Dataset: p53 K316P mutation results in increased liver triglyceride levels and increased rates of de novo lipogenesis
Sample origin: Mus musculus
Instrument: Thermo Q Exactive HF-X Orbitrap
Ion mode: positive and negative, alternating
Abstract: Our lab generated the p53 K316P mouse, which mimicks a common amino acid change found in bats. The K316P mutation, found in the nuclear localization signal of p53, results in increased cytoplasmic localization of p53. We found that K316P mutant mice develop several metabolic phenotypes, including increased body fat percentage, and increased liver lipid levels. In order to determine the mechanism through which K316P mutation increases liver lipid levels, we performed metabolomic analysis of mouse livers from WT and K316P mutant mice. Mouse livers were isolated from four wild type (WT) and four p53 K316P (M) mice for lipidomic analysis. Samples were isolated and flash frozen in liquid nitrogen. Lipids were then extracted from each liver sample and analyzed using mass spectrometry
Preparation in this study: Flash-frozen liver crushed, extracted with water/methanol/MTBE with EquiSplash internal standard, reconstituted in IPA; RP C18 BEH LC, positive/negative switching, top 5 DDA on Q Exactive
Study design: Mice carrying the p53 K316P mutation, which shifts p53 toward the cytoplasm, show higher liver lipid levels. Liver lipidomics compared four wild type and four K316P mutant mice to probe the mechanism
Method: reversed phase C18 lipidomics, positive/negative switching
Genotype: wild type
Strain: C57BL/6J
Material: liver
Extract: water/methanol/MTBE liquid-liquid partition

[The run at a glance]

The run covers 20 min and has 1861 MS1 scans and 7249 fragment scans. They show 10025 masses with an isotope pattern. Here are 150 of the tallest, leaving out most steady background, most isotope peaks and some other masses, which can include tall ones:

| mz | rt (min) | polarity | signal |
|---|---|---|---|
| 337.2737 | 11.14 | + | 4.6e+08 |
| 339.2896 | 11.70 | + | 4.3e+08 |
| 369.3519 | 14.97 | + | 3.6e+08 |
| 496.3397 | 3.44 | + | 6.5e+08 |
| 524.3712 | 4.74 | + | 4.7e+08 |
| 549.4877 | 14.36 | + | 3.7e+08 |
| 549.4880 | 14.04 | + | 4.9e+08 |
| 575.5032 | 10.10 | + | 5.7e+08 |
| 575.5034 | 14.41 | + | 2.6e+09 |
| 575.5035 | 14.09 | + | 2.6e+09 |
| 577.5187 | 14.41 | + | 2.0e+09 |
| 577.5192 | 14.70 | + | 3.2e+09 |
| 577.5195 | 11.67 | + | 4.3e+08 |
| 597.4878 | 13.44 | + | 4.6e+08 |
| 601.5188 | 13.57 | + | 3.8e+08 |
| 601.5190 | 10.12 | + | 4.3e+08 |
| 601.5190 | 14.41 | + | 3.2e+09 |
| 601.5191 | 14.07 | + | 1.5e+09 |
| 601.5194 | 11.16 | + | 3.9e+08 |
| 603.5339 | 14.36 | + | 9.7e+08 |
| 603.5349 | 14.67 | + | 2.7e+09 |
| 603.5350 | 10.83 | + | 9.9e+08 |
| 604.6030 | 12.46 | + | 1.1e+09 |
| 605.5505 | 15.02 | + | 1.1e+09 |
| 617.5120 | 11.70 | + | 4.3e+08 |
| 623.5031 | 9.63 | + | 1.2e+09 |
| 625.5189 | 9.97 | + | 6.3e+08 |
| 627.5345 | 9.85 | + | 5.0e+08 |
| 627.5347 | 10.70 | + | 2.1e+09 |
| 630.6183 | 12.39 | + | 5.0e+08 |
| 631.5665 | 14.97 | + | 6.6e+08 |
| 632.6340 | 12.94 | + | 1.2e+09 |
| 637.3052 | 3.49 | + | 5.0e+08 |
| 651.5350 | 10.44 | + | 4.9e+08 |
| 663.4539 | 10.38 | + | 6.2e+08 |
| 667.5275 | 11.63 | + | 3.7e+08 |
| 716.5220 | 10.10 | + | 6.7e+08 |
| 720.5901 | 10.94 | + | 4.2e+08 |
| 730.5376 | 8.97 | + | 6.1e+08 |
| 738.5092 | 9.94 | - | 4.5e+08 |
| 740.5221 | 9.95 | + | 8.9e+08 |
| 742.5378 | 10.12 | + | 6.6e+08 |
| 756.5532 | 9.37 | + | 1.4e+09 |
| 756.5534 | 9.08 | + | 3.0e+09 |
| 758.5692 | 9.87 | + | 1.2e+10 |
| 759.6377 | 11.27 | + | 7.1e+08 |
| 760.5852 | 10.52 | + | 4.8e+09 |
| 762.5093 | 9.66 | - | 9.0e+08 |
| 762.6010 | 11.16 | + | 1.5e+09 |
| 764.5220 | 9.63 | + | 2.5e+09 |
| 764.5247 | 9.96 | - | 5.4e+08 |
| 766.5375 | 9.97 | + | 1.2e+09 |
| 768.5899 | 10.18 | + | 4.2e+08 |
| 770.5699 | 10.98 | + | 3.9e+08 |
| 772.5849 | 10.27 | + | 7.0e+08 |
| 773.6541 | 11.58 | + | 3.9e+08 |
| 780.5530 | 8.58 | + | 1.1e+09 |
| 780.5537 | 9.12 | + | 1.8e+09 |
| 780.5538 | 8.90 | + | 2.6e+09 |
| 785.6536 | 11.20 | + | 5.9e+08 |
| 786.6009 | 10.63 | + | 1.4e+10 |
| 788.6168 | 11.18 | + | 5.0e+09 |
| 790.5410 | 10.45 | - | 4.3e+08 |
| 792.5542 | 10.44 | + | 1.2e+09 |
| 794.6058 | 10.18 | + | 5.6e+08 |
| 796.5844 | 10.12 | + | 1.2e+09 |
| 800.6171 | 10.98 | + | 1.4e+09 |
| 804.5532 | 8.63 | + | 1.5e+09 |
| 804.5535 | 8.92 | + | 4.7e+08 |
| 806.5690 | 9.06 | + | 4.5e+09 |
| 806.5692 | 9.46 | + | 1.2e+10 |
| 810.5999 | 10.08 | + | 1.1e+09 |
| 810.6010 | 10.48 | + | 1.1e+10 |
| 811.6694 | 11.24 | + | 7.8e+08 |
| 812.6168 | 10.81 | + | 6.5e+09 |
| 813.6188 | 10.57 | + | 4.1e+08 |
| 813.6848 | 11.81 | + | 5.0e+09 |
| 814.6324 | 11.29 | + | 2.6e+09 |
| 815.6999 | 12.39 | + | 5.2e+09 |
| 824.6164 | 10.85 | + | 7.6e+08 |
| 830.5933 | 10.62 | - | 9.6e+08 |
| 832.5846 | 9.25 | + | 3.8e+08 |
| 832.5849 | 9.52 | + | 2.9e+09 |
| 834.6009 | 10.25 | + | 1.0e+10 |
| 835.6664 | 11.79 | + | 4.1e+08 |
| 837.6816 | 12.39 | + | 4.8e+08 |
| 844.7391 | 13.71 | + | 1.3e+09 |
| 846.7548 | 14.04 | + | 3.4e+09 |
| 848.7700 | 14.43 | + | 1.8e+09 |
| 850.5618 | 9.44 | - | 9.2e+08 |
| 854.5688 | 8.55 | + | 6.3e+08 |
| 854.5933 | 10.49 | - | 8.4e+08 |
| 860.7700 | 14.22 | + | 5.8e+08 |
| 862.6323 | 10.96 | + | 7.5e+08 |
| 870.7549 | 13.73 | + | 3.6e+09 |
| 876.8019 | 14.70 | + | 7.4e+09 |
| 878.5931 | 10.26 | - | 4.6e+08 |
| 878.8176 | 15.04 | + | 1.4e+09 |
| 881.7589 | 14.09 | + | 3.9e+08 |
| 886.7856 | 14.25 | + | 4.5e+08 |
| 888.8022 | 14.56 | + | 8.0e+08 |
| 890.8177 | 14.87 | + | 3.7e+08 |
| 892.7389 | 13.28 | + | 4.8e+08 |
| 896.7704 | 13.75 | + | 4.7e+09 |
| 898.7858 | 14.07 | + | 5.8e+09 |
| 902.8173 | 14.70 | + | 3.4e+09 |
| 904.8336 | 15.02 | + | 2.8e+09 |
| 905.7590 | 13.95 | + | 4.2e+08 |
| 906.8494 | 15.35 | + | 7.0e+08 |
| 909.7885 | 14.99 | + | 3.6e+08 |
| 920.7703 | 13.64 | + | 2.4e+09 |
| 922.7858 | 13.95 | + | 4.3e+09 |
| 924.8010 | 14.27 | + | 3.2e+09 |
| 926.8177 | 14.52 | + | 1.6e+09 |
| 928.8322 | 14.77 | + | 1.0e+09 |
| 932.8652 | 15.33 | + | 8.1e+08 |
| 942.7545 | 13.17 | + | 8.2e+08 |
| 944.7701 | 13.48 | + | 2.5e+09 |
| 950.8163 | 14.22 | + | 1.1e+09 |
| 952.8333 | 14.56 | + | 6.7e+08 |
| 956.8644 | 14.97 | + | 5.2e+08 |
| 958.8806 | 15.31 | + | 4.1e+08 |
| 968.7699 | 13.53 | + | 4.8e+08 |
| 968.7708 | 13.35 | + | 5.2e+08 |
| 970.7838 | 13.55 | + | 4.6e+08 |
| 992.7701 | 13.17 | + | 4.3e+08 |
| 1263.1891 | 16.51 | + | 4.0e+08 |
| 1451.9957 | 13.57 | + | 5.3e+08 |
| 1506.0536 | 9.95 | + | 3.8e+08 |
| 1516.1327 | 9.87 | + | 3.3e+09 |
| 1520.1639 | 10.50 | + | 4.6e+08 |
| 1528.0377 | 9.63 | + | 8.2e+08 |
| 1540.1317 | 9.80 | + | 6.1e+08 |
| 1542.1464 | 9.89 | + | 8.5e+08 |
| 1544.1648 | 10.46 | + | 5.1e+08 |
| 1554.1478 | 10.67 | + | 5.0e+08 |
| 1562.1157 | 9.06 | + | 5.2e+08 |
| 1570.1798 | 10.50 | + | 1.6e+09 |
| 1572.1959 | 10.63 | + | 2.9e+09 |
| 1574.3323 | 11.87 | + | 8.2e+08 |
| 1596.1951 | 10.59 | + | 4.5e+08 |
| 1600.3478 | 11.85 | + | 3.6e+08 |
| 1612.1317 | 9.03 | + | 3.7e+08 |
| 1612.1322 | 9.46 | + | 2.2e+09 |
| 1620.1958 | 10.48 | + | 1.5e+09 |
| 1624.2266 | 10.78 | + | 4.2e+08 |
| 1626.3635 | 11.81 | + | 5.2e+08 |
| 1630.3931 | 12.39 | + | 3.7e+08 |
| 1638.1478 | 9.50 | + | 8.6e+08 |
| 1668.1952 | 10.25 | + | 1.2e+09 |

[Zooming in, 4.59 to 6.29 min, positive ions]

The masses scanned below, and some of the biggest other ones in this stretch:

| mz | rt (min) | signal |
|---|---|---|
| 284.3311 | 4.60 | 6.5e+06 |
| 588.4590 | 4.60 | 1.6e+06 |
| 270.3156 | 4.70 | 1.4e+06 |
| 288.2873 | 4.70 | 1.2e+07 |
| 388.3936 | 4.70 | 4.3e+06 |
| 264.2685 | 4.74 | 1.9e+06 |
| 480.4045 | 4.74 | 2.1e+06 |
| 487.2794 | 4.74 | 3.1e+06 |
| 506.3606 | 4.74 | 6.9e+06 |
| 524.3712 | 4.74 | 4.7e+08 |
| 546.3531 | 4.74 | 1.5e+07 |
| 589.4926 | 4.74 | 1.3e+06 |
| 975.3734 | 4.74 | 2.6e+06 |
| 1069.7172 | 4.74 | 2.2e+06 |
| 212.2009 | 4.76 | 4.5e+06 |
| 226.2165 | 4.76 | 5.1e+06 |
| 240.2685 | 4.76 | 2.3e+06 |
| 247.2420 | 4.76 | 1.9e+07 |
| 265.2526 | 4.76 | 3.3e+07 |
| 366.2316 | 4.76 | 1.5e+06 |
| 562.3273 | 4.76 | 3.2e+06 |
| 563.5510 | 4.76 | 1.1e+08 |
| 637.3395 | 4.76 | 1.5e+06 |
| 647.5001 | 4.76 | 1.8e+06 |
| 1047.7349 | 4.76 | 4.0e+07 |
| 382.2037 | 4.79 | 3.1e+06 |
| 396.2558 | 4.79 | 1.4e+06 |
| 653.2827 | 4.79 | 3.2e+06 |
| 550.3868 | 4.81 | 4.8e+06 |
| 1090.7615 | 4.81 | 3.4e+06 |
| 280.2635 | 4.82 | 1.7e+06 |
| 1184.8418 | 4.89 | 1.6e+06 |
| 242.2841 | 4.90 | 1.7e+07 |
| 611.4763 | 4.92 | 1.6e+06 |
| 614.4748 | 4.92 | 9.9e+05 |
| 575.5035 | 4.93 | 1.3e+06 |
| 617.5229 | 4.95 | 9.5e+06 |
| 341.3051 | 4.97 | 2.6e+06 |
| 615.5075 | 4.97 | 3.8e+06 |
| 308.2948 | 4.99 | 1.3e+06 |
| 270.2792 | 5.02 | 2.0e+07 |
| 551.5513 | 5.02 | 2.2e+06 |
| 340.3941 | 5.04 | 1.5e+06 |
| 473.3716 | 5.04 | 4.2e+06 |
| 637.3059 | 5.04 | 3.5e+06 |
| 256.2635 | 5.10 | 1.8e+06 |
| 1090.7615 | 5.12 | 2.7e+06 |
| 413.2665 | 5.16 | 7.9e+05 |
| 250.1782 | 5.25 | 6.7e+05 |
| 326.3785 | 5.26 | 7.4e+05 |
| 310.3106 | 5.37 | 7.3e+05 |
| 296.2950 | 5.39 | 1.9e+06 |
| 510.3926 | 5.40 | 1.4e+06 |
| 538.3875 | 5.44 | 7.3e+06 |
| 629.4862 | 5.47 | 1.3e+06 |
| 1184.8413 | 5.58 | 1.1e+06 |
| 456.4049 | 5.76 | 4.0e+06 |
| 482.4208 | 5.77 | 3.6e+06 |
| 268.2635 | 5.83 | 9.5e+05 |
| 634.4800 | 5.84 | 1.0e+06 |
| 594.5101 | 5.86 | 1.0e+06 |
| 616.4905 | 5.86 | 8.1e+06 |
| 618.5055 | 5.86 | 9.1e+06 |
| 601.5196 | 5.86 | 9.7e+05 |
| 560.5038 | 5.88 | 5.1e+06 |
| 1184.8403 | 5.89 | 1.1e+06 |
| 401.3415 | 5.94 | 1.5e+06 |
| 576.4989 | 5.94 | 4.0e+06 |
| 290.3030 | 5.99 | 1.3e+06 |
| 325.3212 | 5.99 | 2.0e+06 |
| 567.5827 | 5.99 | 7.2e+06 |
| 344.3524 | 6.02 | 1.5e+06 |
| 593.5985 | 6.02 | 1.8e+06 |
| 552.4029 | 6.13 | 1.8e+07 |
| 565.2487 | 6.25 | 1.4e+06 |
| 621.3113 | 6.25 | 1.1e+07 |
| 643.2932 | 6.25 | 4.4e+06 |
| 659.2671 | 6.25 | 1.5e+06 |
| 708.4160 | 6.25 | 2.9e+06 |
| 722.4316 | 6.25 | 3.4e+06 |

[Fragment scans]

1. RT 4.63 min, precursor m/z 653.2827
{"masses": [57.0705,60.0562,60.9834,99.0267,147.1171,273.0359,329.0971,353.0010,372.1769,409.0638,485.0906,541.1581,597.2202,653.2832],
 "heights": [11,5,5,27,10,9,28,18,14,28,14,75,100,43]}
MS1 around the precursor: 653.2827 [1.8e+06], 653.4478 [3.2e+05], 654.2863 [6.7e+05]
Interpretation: Losses from the precursor: C4H8 to 597.2202. Fragments with one fitting formula: 147.1171 C11H15+, 57.0705 C4H9+.

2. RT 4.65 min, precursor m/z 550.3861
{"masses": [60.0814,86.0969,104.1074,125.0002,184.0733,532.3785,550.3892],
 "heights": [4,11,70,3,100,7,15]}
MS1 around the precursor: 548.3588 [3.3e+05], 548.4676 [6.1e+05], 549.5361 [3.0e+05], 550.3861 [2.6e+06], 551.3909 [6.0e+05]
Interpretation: [M+H]+ of LPC 20:1, C28H56NO7P (rule-based lipid annotation).
Peak formulas, by exact mass:
  86.0969 = C5H12N+
  104.1074 = C5H14NO+
  184.0733 = C5H15NO4P+
  532.3785 = C28H55NO6P+
  550.3892 = precursor

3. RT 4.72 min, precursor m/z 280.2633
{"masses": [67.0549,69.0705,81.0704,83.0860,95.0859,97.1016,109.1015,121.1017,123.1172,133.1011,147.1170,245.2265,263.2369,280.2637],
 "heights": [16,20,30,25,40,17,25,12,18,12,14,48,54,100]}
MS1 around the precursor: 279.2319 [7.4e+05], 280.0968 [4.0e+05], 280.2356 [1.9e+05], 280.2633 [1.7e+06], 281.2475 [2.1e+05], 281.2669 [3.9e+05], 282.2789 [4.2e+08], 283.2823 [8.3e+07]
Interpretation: Composition C18H34NO+; not identified further. Estimated probability 0.96.
Peak formulas, by exact mass:
  67.0549 = C5H7+
  69.0705 = C5H9+
  81.0704 = C6H9+
  83.0860 = C6H11+
  95.0859 = C7H11+
  97.1016 = C7H13+
  109.1015 = C8H13+
  121.1017 = C9H13+
  123.1172 = C9H15+
  133.1011 = C10H13+
  147.1170 = C11H15+
  245.2265 = C18H29+
  263.2369 = C18H31O+
  280.2637 = precursor

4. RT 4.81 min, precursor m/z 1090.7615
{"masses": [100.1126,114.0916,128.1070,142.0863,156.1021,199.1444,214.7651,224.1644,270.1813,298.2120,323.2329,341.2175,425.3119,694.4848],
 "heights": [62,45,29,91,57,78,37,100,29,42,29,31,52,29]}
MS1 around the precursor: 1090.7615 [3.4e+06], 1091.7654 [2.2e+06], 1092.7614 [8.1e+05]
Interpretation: Likely formula C55H99N11O11 ([M+H]+, ion C55H100N11O11+). Estimated probability 0.78.
Ranked candidates for C55H99N11O11 [M+H]+:
  CCC1NC(=O)CN(C)C(=O)C(C(C)C)N(C)C(=O)C(CC(C)C)N(C)C(=O)C(CC(C)C)N(C)C(=O)C(C)NC(=O)C(C)NC(=O)C(CC(C)C)N(C)C(=O)C(C(C)C)NC(=O)C(CC(C)C)N(C)C(=O)CN(C)C1=O (17%)
  something else (83%)
Peak formulas, by exact mass:
  100.1126 = C6H14N+
  114.0916 = C6H12NO+
  128.1070 = C7H14NO+
  142.0863 = C7H12NO2+
  156.1021 = C8H14NO2+
  199.1444 = C10H19N2O2+
  224.1644 = C13H22NO2+
  270.1813 = C13H24N3O3+

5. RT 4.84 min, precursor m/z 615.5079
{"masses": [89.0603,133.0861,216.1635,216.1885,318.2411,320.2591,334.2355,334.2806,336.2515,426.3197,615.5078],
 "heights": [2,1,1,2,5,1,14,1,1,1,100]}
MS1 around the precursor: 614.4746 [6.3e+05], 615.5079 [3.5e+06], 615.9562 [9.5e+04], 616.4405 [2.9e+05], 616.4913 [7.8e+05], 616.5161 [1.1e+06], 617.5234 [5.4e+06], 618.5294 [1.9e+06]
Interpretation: Tentative composition C36H68N2NaO4+. Estimated probability 0.65.
Ranked candidates for C36H68N2O4 [M+Na]+:
  CCCCCCCCC=CCCCCCCCC(=O)NOONC(=O)CCCCCCCC=CCCCCCCCC (in silico) (16%)
  something else (84%)
Peak formulas, by exact mass:
  216.1885 = C16H24+•
  318.2411 = C18H33NNaO2+
  320.2591 = C20H34NO2+
  334.2355 = C18H33NNaO3+
  336.2515 = C18H35NNaO3+
  615.5078 = precursor

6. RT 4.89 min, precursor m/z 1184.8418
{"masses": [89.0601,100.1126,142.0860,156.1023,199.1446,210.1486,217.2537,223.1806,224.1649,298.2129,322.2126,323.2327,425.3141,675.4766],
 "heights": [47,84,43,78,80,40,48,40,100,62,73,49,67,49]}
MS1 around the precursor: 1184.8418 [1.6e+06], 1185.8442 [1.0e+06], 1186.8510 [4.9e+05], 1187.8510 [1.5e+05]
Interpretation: Composition C62H110N11O11+; not identified further. Estimated probability 0.92.
Peak formulas, by exact mass:
  100.1126 = C6H14N+
  142.0860 = C7H12NO2+
  156.1023 = C8H14NO2+
  199.1446 = C10H19N2O2+
  223.1806 = C13H23N2O+
  224.1649 = C13H22NO2+
  298.2129 = C15H28N3O3+
  322.2126 = C17H28N3O3+

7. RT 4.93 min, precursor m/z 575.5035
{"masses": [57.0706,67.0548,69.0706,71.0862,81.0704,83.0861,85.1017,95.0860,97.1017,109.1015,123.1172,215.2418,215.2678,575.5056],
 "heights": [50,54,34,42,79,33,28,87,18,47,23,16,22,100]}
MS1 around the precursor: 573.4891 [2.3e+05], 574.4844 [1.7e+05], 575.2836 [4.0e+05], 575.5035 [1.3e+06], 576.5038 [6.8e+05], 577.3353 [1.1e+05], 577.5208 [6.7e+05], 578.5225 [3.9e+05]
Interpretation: Composition C37H67O4+; not identified further. Estimated probability 1.00. Likely class: Glycerolipids.
Peak formulas, by exact mass:
  57.0706 = C4H9+
  67.0548 = C5H7+
  69.0706 = C5H9+
  71.0862 = C5H11+
  81.0704 = C6H9+
  83.0861 = C6H11+
  85.1017 = C6H13+
  95.0860 = C7H11+
  97.1017 = C7H13+
  109.1015 = C8H13+
  123.1172 = C9H15+
  575.5056 = precursor

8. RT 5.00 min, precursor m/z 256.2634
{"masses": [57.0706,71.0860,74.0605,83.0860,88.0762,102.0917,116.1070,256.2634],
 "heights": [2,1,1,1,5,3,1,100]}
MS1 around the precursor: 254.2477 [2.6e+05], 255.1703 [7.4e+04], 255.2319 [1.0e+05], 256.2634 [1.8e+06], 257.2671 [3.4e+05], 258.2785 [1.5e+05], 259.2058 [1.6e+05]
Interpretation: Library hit: Palmitamide; C16H33NO; [M+H]+; C(CCCCCCCCCCC)CCCC(N)=O. Branching and double-bond position are not determined by this spectrum. Belongs to Fatty Acyls.
Peak formulas, by exact mass:
  57.0706 = C4H9+
  71.0860 = C5H11+
  74.0605 = C3H8NO+
  83.0860 = C6H11+
  88.0762 = C4H10NO+
  102.0917 = C5H12NO+
  116.1070 = C6H14NO+
  256.2634 = precursor

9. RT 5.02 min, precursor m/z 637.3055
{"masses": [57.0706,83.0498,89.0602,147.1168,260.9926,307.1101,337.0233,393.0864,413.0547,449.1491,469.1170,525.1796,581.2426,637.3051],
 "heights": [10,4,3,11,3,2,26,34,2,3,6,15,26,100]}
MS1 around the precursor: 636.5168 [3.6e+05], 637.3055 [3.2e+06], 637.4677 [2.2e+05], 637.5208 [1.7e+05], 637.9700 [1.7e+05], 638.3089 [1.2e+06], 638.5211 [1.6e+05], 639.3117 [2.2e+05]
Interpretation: Tentatively CC(C)(C)c1ccc(OP2(=O)OCC3(CO2)COP(=O)(Oc2ccc(C(C)(C)C)cc2C(C)(C)C)OC3)c(C(C)(C)C)c1 (C33H50O8P2, [M+H]+). A better scan would help confirm this. Estimated probability 0.60.
Ranked candidates for C33H50O8P2 [M+H]+:
  CC(C)(C)c1ccc(OP2(=O)OCC3(CO2)COP(=O)(Oc2ccc(C(C)(C)C)cc2C(C)(C)C)OC3)c(C(C)(C)C)c1 (60%)
  something else (40%)
Peak formulas, by exact mass:
  57.0706 = C4H9+
  83.0498 = C5H7O+
  147.1168 = C11H15+
  260.9926 = C5H11O8P2+
  307.1101 = C16H20O4P+
  393.0864 = C15H23O8P2+
  413.0547 = C17H19O8P2+
  449.1491 = C19H31O8P2+
  581.2426 = C29H43O8P2+
  637.3051 = precursor

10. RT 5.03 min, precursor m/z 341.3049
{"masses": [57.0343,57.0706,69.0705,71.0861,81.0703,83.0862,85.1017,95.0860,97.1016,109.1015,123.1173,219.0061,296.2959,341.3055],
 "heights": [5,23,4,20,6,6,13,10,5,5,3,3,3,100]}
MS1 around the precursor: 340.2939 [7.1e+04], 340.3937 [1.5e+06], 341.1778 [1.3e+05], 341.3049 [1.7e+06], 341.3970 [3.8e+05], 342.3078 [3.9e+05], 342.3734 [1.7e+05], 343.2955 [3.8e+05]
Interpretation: Lipid MG 18:0 (C21H42O4, [M+H-H2O]+); chains and positions are not fixed. Estimated probability 0.91.
Peak formulas, by exact mass:
  57.0343 = C3H5O+
  57.0706 = C4H9+
  69.0705 = C5H9+
  71.0861 = C5H11+
  81.0703 = C6H9+
  83.0862 = C6H11+
  85.1017 = C6H13+
  95.0860 = C7H11+
  97.1016 = C7H13+
  109.1015 = C8H13+
  123.1173 = C9H15+
  341.3055 = precursor

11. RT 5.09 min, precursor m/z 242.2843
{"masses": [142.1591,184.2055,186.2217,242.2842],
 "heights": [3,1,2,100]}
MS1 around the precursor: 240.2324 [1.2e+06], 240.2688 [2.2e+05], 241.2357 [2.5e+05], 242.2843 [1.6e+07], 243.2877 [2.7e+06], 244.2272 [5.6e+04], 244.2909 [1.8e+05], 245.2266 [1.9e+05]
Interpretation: Likely Tetrabutylammonium, CCCC[N+](CCCC)(CCCC)CCCC or a close isomer (C16H36N, [M]+). Estimated probability 0.88. Likely class: Organonitrogen compounds.
Ranked candidates for C16H36N [M]+:
  Tetrabutylammonium, CCCC[N+](CCCC)(CCCC)CCCC (48%)
  something else (52%)
Peak formulas, by exact mass:
  142.1591 = C9H20N+
  186.2217 = C12H28N+
  242.2842 = precursor

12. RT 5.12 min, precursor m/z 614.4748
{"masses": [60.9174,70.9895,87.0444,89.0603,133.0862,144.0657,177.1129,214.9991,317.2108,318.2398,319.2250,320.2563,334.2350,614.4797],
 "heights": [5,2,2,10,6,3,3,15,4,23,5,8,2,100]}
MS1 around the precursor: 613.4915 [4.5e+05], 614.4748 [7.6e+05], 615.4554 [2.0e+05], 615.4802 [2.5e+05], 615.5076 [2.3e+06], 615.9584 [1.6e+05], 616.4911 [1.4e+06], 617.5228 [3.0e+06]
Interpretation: Fragments with one fitting formula: 144.0657 C6H10NO3+, 133.0862 C6H13O3+, 89.0603 C4H9O2+, 87.0444 C4H7O2+. Commonly read as 133.0862 (polyethylene glycol unit), 89.0603 (polyethylene glycol unit), though other structures fit.

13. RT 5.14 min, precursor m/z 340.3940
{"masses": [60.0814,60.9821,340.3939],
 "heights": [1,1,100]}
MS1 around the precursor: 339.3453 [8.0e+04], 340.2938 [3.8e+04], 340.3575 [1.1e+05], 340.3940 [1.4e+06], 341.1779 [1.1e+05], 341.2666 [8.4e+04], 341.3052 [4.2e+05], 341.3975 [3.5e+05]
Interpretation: Tentative composition C23H50N+. Estimated probability 0.52.
Peak formulas, by exact mass:
  60.0814 = C3H10N+
  340.3939 = precursor

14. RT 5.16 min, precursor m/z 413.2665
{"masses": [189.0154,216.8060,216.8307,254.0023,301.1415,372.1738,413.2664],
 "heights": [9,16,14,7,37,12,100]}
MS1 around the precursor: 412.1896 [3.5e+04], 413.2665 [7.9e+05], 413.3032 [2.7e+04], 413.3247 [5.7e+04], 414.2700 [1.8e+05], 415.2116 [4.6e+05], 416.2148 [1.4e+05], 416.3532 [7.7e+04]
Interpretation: [M+Na]+ of C24H38O4; a weak lead is Dioctyl Phthalate, CCCCCCCCOC(=O)c1ccccc1C(=O)OCCCCCCCC or something close to it.

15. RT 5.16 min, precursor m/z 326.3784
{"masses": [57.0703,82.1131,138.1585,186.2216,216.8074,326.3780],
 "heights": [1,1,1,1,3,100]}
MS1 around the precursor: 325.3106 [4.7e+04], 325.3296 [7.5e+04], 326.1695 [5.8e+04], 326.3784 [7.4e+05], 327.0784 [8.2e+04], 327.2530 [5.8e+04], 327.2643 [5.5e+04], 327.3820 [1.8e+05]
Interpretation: Composition C22H48N+; not identified further.

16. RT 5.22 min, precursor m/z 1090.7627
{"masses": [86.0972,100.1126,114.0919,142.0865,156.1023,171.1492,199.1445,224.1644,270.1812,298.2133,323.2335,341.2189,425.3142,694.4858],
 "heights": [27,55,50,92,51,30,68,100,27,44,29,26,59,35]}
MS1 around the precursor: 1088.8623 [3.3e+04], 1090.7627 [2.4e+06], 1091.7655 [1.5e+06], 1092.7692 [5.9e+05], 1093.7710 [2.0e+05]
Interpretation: Likely formula C55H99N11O11 ([M+H]+, ion C55H100N11O11+). Estimated probability 0.78.
Ranked candidates for C55H99N11O11 [M+H]+:
  CCC1NC(=O)CN(C)C(=O)C(C(C)C)N(C)C(=O)C(CC(C)C)N(C)C(=O)C(CC(C)C)N(C)C(=O)C(C)NC(=O)C(C)NC(=O)C(CC(C)C)N(C)C(=O)C(C(C)C)NC(=O)C(CC(C)C)N(C)C(=O)CN(C)C1=O (17%)
  something else (83%)
Peak formulas, by exact mass:
  86.0972 = C5H12N+
  100.1126 = C6H14N+
  114.0919 = C6H12NO+
  142.0865 = C7H12NO2+
  156.1023 = C8H14NO2+
  171.1492 = C9H19N2O+
  199.1445 = C10H19N2O2+
  224.1644 = C13H22NO2+
  270.1812 = C13H24N3O3+
  298.2133 = C15H28N3O3+
  323.2335 = C18H31N2O3+

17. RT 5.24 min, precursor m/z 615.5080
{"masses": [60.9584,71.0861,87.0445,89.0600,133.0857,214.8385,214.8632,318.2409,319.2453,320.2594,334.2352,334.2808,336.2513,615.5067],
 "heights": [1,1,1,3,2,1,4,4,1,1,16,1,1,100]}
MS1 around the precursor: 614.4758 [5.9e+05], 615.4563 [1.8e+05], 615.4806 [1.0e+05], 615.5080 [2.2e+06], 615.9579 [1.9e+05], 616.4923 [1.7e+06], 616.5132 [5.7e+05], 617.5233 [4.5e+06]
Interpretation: Tentative composition C36H68N2NaO4+. Estimated probability 0.65.
Ranked candidates for C36H68N2O4 [M+Na]+:
  CCCCCCCCC=CCCCCCCCC(=O)NOONC(=O)CCCCCCCC=CCCCCCCCC (in silico) (16%)
  something else (84%)
Peak formulas, by exact mass:
  71.0861 = C5H11+
  87.0445 = C4H7O2+
  318.2409 = C18H33NNaO2+
  320.2594 = C20H34NO2+
  334.2352 = C18H33NNaO3+
  336.2513 = C18H35NNaO3+
  615.5067 = precursor

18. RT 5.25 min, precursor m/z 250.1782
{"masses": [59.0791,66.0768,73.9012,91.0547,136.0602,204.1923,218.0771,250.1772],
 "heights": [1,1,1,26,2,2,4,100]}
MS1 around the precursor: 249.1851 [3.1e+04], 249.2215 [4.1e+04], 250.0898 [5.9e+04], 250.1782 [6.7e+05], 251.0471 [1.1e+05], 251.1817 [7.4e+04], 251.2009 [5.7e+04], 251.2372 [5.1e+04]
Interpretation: [M+Na]+ of C13H25NO2; a weak lead is 13-aminotridec-8-enoic acid, NCCCCC=CCCCCCCC(=O)O or something close to it. Estimated probability 0.61. Likely class: Fatty Acyls. This ion alone may not settle the call.
Peak formulas, by exact mass:
  91.0547 = C7H7+
  250.1772 = precursor

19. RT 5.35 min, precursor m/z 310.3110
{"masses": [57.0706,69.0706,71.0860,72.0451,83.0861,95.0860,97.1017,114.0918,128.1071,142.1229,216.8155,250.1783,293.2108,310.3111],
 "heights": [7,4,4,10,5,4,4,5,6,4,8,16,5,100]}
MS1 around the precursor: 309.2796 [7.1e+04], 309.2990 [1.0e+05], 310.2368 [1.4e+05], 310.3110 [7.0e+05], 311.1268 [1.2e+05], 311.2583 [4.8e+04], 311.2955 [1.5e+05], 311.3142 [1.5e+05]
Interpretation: Composition C20H40NO+; not identified further. Estimated probability 0.99.
Peak formulas, by exact mass:
  57.0706 = C4H9+
  69.0706 = C5H9+
  71.0860 = C5H11+
  72.0451 = C3H6NO+
  83.0861 = C6H11+
  95.0860 = C7H11+
  97.1017 = C7H13+
  114.0918 = C6H12NO+
  128.1071 = C7H14NO+
  142.1229 = C8H16NO+
  310.3111 = precursor

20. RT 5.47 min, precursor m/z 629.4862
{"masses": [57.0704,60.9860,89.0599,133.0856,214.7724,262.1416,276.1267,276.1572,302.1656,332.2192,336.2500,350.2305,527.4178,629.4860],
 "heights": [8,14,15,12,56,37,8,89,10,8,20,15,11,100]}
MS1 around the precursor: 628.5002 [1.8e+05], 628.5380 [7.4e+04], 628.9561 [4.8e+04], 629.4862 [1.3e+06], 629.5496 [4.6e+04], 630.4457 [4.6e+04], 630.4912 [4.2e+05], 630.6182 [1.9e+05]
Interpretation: Fragments with one fitting formula: 89.0599 C4H9O2+, 57.0704 C4H9+. Commonly read as 89.0599 (polyethylene glycol unit), though other structures fit.

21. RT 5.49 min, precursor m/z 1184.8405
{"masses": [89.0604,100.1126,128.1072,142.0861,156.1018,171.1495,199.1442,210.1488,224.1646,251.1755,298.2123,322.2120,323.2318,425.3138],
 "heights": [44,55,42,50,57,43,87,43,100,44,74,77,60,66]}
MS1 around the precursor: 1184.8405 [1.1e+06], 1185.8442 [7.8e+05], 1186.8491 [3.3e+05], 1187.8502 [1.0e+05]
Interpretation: [M+H]+ of C62H109N11O11; a weak lead is CC=CCC(C)C=C1C(=O)NC(CC)C(=O)N(C)CC(=O)N(C)C(CC(C)C)C(=O)NC(C(C)C)C(=O)N(C)C(CC(C)C)C(=O)NC(C)C(=O)NC(C)C(=O)N(C)C(CC(C)C)C(=O)N(C)C(CC(C)C)C(=O)N(C)C(C(C)C)C(=O)N1C or something close to it. Estimated probability 0.52.
Ranked candidates:
  CC=CCC(C)C=C1C(=O)NC(CC)C(=O)N(C)CC(=O)N(C)C(CC(C)C)C(=O)NC(C(C)C)C(=O)N(C)C(CC(C)C)C(=O)NC(C)C(=O)NC(C)C(=O)N(C)C(CC(C)C)C(=O)N(C)C(CC(C)C)C(=O)N(C)C(C(C)C)C(=O)N1C as [M+H]+ (21%)
  CC=CCC(C)C1CC(C)C2C(=O)N(C)C1C(=O)NC(CC)C(=O)N(C)CC(=O)N(C)C(CC(C)C)C(=O)NC(C(C)C)C(=O)N(C)C(CC(C)C)C(=O)NC(C)C(=O)NC(C)C(=O)N(C)C(CC(C)C)C(=O)N(C)C(CC(C)C)C(=O)N2C as [M+H]+ (5%)
  Isocyclosporin A, CC=CCC(C)C1OC(=O)C(C(C)C)N(C)C(=O)C(CC(C)C)N(C)C(=O)C(CC(C)C)N(C)C(=O)C(C)NC(=O)C(C)NC(=O)C(CC(C)C)N(C)C(=O)C(C(C)C)NC(=O)C(CC(C)C)N(C)C(=O)CN(C)C(=O)C(CC)NC(=O)C1NC as [M+H-H2O]+ (3%)
  something else (71%)
Peak formulas, by exact mass:
  100.1126 = C6H14N+
  128.1072 = C7H14NO+
  142.0861 = C7H12NO2+
  156.1018 = C8H14NO2+
  171.1495 = C9H19N2O+
  199.1442 = C10H19N2O2+
  210.1488 = C12H20NO2+
  224.1646 = C13H22NO2+
  251.1755 = C14H23N2O2+
  323.2318 = C14H27N8O+

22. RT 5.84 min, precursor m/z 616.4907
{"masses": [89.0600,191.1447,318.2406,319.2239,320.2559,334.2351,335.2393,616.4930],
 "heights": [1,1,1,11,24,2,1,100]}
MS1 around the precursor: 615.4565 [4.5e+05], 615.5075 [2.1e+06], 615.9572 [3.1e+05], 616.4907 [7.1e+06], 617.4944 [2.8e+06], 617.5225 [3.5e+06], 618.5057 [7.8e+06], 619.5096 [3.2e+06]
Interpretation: Tentative formulas, best first: C33H66N3O7+ 0.24.

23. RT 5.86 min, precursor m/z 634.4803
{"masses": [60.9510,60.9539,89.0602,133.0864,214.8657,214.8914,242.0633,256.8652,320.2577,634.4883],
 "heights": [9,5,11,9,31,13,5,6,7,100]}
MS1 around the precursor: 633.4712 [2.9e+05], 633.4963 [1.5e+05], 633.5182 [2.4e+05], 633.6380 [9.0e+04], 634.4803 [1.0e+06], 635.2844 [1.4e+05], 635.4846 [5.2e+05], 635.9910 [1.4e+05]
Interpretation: Fragments with one fitting formula: 133.0864 C6H13O3+, 89.0602 C4H9O2+. Commonly read as 133.0864 (polyethylene glycol unit), 89.0602 (polyethylene glycol unit), though other structures fit.

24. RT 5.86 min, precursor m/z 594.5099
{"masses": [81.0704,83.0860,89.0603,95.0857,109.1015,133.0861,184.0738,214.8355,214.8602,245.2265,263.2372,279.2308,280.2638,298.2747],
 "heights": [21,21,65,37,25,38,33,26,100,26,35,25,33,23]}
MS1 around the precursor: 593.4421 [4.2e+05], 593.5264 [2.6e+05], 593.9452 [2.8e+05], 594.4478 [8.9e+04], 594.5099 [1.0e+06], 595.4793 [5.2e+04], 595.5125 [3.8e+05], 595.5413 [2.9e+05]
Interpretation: Fragments with one fitting formula: 133.0861 C6H13O3+, 109.1015 C8H13+, 95.0857 C7H11+, 89.0603 C4H9O2+, 83.0860 C6H11+, 81.0704 C6H9+. Commonly read as 133.0861 (polyethylene glycol unit), 89.0603 (polyethylene glycol unit), though other structures fit.

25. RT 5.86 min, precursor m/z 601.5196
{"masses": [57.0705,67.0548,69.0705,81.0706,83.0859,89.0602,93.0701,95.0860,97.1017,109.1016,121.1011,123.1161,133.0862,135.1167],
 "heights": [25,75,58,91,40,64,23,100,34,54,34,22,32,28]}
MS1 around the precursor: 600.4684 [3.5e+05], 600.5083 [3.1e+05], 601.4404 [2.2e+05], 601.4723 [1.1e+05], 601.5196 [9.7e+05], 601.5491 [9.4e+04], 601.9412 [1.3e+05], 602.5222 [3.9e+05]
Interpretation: Tentative composition C39H69O4+.
Peak formulas, by exact mass:
  57.0705 = C4H9+
  67.0548 = C5H7+
  69.0705 = C5H9+
  81.0706 = C6H9+
  83.0859 = C6H11+
  93.0701 = C7H9+
  95.0860 = C7H11+
  97.1017 = C7H13+
  109.1016 = C8H13+
  121.1011 = C9H13+
  135.1167 = C10H15+

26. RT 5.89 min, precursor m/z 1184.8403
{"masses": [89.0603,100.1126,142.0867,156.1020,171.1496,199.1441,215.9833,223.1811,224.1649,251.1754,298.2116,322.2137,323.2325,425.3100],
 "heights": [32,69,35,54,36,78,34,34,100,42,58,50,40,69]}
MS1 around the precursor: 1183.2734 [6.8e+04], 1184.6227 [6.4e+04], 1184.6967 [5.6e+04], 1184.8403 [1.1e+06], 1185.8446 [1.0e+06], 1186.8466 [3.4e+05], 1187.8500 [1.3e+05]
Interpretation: Composition C62H110N11O11+; not identified further. Estimated probability 0.92.
Peak formulas, by exact mass:
  100.1126 = C6H14N+
  142.0867 = C7H12NO2+
  156.1020 = C8H14NO2+
  171.1496 = C9H19N2O+
  199.1441 = C10H19N2O2+
  223.1811 = C13H23N2O+
  224.1649 = C13H22NO2+
  251.1754 = C14H23N2O2+
  298.2116 = C11H24N9O+
  322.2137 = C17H28N3O3+

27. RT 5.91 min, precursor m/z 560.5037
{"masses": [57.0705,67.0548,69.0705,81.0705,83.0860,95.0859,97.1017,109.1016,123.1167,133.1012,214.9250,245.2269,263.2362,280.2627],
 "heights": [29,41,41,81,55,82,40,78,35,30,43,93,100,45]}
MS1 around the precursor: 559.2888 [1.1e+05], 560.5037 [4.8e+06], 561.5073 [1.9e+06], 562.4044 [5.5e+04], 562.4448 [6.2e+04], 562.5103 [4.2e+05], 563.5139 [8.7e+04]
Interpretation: Composition C36H66NO3+; not identified further. Estimated probability 0.94.
Peak formulas, by exact mass:
  57.0705 = C4H9+
  67.0548 = C5H7+
  69.0705 = C5H9+
  81.0705 = C6H9+
  83.0860 = C6H11+
  95.0859 = C7H11+
  97.1017 = C7H13+
  109.1016 = C8H13+
  123.1167 = C9H15+
  133.1012 = C10H13+
  245.2269 = C18H29+

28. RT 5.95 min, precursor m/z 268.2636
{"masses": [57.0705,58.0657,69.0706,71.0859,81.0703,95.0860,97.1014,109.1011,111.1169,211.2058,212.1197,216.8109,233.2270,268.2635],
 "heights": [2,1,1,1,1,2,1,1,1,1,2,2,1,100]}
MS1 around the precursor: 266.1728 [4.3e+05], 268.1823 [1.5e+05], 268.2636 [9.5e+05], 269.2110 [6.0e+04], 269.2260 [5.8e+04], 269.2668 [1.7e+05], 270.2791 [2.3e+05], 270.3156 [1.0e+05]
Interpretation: Composition C17H34NO+; not identified further. Estimated probability 1.00.
Peak formulas, by exact mass:
  57.0705 = C4H9+
  58.0657 = C3H8N+
  69.0706 = C5H9+
  71.0859 = C5H11+
  81.0703 = C6H9+
  95.0860 = C7H11+
  97.1014 = C7H13+
  109.1011 = C8H13+
  111.1169 = C8H15+
  211.2058 = C14H27O+
  233.2270 = C17H29+
  268.2635 = precursor

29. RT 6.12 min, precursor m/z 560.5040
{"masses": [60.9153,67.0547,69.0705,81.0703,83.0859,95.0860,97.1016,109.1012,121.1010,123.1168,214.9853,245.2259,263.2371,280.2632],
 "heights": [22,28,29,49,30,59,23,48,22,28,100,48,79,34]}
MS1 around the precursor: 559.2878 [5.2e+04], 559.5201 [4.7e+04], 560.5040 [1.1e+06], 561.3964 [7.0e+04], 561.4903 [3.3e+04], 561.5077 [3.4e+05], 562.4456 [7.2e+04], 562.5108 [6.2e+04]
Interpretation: Composition C36H66NO3+; not identified further. Estimated probability 0.94.
Peak formulas, by exact mass:
  67.0547 = C5H7+
  69.0705 = C5H9+
  81.0703 = C6H9+
  83.0859 = C6H11+
  95.0860 = C7H11+
  97.1016 = C7H13+
  109.1012 = C8H13+
  121.1010 = C9H13+
  123.1168 = C9H15+
  263.2371 = C18H31O+

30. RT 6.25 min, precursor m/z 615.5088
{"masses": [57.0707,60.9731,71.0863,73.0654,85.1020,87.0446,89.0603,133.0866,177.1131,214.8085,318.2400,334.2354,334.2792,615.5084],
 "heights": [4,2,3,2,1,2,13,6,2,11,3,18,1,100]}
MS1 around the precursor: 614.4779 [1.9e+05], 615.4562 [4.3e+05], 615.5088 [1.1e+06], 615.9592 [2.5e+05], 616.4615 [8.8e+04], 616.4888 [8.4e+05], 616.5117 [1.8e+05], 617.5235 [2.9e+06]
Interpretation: Fragments with one fitting formula: 133.0866 C6H13O3+, 89.0603 C4H9O2+, 87.0446 C4H7O2+, 85.1020 C6H13+, 73.0654 C4H9O+, 71.0863 C5H11+, 57.0707 C4H9+. Commonly read as 133.0866 (polyethylene glycol unit), 89.0603 (polyethylene glycol unit), though other structures fit.

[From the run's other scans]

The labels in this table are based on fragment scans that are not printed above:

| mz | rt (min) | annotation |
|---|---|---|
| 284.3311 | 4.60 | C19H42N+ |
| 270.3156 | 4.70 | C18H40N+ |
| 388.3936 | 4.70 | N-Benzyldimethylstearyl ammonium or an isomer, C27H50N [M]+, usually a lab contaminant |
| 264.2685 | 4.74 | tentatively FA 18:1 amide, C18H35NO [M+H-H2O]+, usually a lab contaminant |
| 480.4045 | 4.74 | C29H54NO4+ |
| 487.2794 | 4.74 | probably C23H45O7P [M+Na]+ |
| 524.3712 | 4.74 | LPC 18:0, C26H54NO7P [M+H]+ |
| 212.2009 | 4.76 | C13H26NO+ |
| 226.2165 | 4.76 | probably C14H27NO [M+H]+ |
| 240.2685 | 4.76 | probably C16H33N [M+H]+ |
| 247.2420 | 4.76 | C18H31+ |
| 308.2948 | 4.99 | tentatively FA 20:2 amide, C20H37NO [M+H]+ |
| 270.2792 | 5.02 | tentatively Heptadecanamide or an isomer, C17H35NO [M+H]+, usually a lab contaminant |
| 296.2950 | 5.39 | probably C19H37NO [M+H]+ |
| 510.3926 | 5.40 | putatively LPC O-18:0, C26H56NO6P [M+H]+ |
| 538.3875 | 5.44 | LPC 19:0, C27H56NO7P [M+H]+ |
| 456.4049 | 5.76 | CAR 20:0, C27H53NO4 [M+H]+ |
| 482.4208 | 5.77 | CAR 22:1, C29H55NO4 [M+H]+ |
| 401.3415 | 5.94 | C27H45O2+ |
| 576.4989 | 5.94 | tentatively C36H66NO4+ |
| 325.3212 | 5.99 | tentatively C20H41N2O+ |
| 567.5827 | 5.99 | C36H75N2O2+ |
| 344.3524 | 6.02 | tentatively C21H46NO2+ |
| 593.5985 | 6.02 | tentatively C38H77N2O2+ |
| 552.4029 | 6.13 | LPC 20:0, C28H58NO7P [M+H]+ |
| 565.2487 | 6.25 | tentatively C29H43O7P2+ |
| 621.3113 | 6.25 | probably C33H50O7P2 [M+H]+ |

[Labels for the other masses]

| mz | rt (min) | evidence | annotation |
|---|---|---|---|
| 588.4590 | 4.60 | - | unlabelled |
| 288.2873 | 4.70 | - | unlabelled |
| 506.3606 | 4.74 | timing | probably [M+H-H2O]+ of the molecule that gives 524.3712 (LPC 18:0) |
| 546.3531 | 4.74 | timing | probably [M+Na]+ of the molecule that gives 524.3712 (LPC 18:0) |
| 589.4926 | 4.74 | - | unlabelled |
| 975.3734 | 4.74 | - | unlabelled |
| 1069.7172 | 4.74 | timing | probably [2M+Na]+ of the molecule that gives 524.3712 (LPC 18:0) |
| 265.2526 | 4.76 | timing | probably [M+H-NH3]+ of the molecule that gives 264.2685 (tentatively FA 18:1 amide), usually a lab contaminant |
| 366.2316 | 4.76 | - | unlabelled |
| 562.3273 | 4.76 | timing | probably [M+K]+ of the molecule that gives 524.3712 (LPC 18:0) |
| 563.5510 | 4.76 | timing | probably [2M+H]+ of the molecule that gives 264.2685 (tentatively FA 18:1 amide), usually a lab contaminant |
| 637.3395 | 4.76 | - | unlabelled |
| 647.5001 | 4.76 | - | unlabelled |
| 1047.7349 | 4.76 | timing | probably [2M+H]+ of the molecule that gives 524.3712 (LPC 18:0) |
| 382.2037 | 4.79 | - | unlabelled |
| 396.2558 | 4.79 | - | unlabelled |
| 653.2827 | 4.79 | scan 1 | unlabelled |
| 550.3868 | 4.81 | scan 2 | LPC 20:1, C28H56NO7P [M+H]+ |
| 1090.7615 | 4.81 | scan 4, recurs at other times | probably C55H99N11O11 [M+H]+ (perhaps background, or a peak's tail) |
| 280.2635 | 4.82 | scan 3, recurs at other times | C18H34NO+ (perhaps background, or a peak's tail) |
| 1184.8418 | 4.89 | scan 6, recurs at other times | C62H110N11O11+ (perhaps background, or a peak's tail) |
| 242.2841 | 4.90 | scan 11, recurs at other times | likely Tetrabutylammonium or an isomer, C16H36N [M]+, usually a lab contaminant (perhaps background, or a peak's tail) |
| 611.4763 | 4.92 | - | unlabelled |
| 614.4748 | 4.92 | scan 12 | unlabelled |
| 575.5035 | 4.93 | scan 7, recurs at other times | C37H67O4+ (perhaps background, or a peak's tail) |
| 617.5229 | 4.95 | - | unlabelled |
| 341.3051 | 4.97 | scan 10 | MG 18:0, C21H42O4 [M+H-H2O]+ |
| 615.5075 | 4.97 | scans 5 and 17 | tentatively C36H68N2NaO4+ |
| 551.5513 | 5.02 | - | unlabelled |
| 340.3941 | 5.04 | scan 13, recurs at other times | tentatively C23H50N+ (perhaps background, or a peak's tail) |
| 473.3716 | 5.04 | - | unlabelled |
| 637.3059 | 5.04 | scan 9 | tentatively CC(C)(C)c1ccc(OP2(=O)OCC3(CO2)COP(=O)(Oc2ccc(C(C)(C)C)cc2C(C)(C)C)OC3)c(C(C)(C)C)c1, C33H50O8P2 [M+H]+, usually a lab contaminant |
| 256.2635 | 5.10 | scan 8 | putatively Palmitamide or an isomer, C16H33NO [M+H]+, usually a lab contaminant |
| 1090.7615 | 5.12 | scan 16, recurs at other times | probably C55H99N11O11 [M+H]+ (perhaps background, or a peak's tail) |
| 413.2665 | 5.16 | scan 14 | tentatively Dioctyl Phthalate or an isomer, C24H38O4 [M+Na]+, usually a lab contaminant |
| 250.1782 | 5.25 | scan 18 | tentatively 13-aminotridec-8-enoic acid or an isomer, C13H25NO2 [M+Na]+ |
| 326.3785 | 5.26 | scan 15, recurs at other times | probably C22H48N+ (perhaps background, or a peak's tail) |
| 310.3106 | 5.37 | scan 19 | C20H40NO+ |
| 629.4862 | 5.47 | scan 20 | unlabelled |
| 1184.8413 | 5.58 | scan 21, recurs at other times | tentatively CC=CCC(C)C=C1C(=O)NC(CC)C(=O)N(C)CC(=O)N(C)C(CC(C)C)C(=O)NC(C(C)C)C(=O)N(C)C(CC(C)C)C(=O)NC(C)C(=O)NC(C)C(=O)N(C)C(CC(C)C)C(=O)N(C)C(CC(C)C)C(=O)N(C)C(C(C)C)C(=O)N1C or an isomer, C62H109N11O11 [M+H]+ (perhaps background, or a peak's tail) |
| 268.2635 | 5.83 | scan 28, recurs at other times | C17H34NO+ (perhaps background, or a peak's tail) |
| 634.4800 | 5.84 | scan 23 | unlabelled |
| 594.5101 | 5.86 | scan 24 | unlabelled |
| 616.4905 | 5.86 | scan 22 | unlabelled |
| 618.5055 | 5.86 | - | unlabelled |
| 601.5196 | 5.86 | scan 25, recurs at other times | tentatively C39H69O4+ (perhaps background, or a peak's tail) |
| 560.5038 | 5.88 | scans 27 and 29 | C36H66NO3+ |
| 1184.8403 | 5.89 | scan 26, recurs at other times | C62H110N11O11+ (perhaps background, or a peak's tail) |
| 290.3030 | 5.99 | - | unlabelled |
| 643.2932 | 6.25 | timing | probably [M+Na]+ of the molecule that gives 621.3113 (C33H50O7P2) |
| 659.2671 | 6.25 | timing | probably [M+K]+ of the molecule that gives 621.3113 (C33H50O7P2) |
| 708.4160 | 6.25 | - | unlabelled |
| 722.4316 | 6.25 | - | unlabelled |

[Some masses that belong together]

- At 4.74 min, 6 masses probably come from one molecule, LPC 18:0 (C26H54NO7P): 524.3712 [M+H]+, 546.3531 [M+Na]+, 562.3273 [M+K]+, 506.3606 [M+H-H2O]+, 1047.7349 [2M+H]+ and 1069.7172 [2M+Na]+.
- At 4.74 min, 3 masses probably come from one molecule, tentatively FA 18:1 amide (C18H35NO), usually a lab contaminant: 264.2685 [M+H-H2O]+, 563.5510 [2M+H]+ and 265.2526 [M+H-NH3]+.
- At 6.25 min, 3 masses probably come from one molecule, C33H50O7P2: 621.3113 [M+H]+, 643.2932 [M+Na]+ and 659.2671 [M+K]+.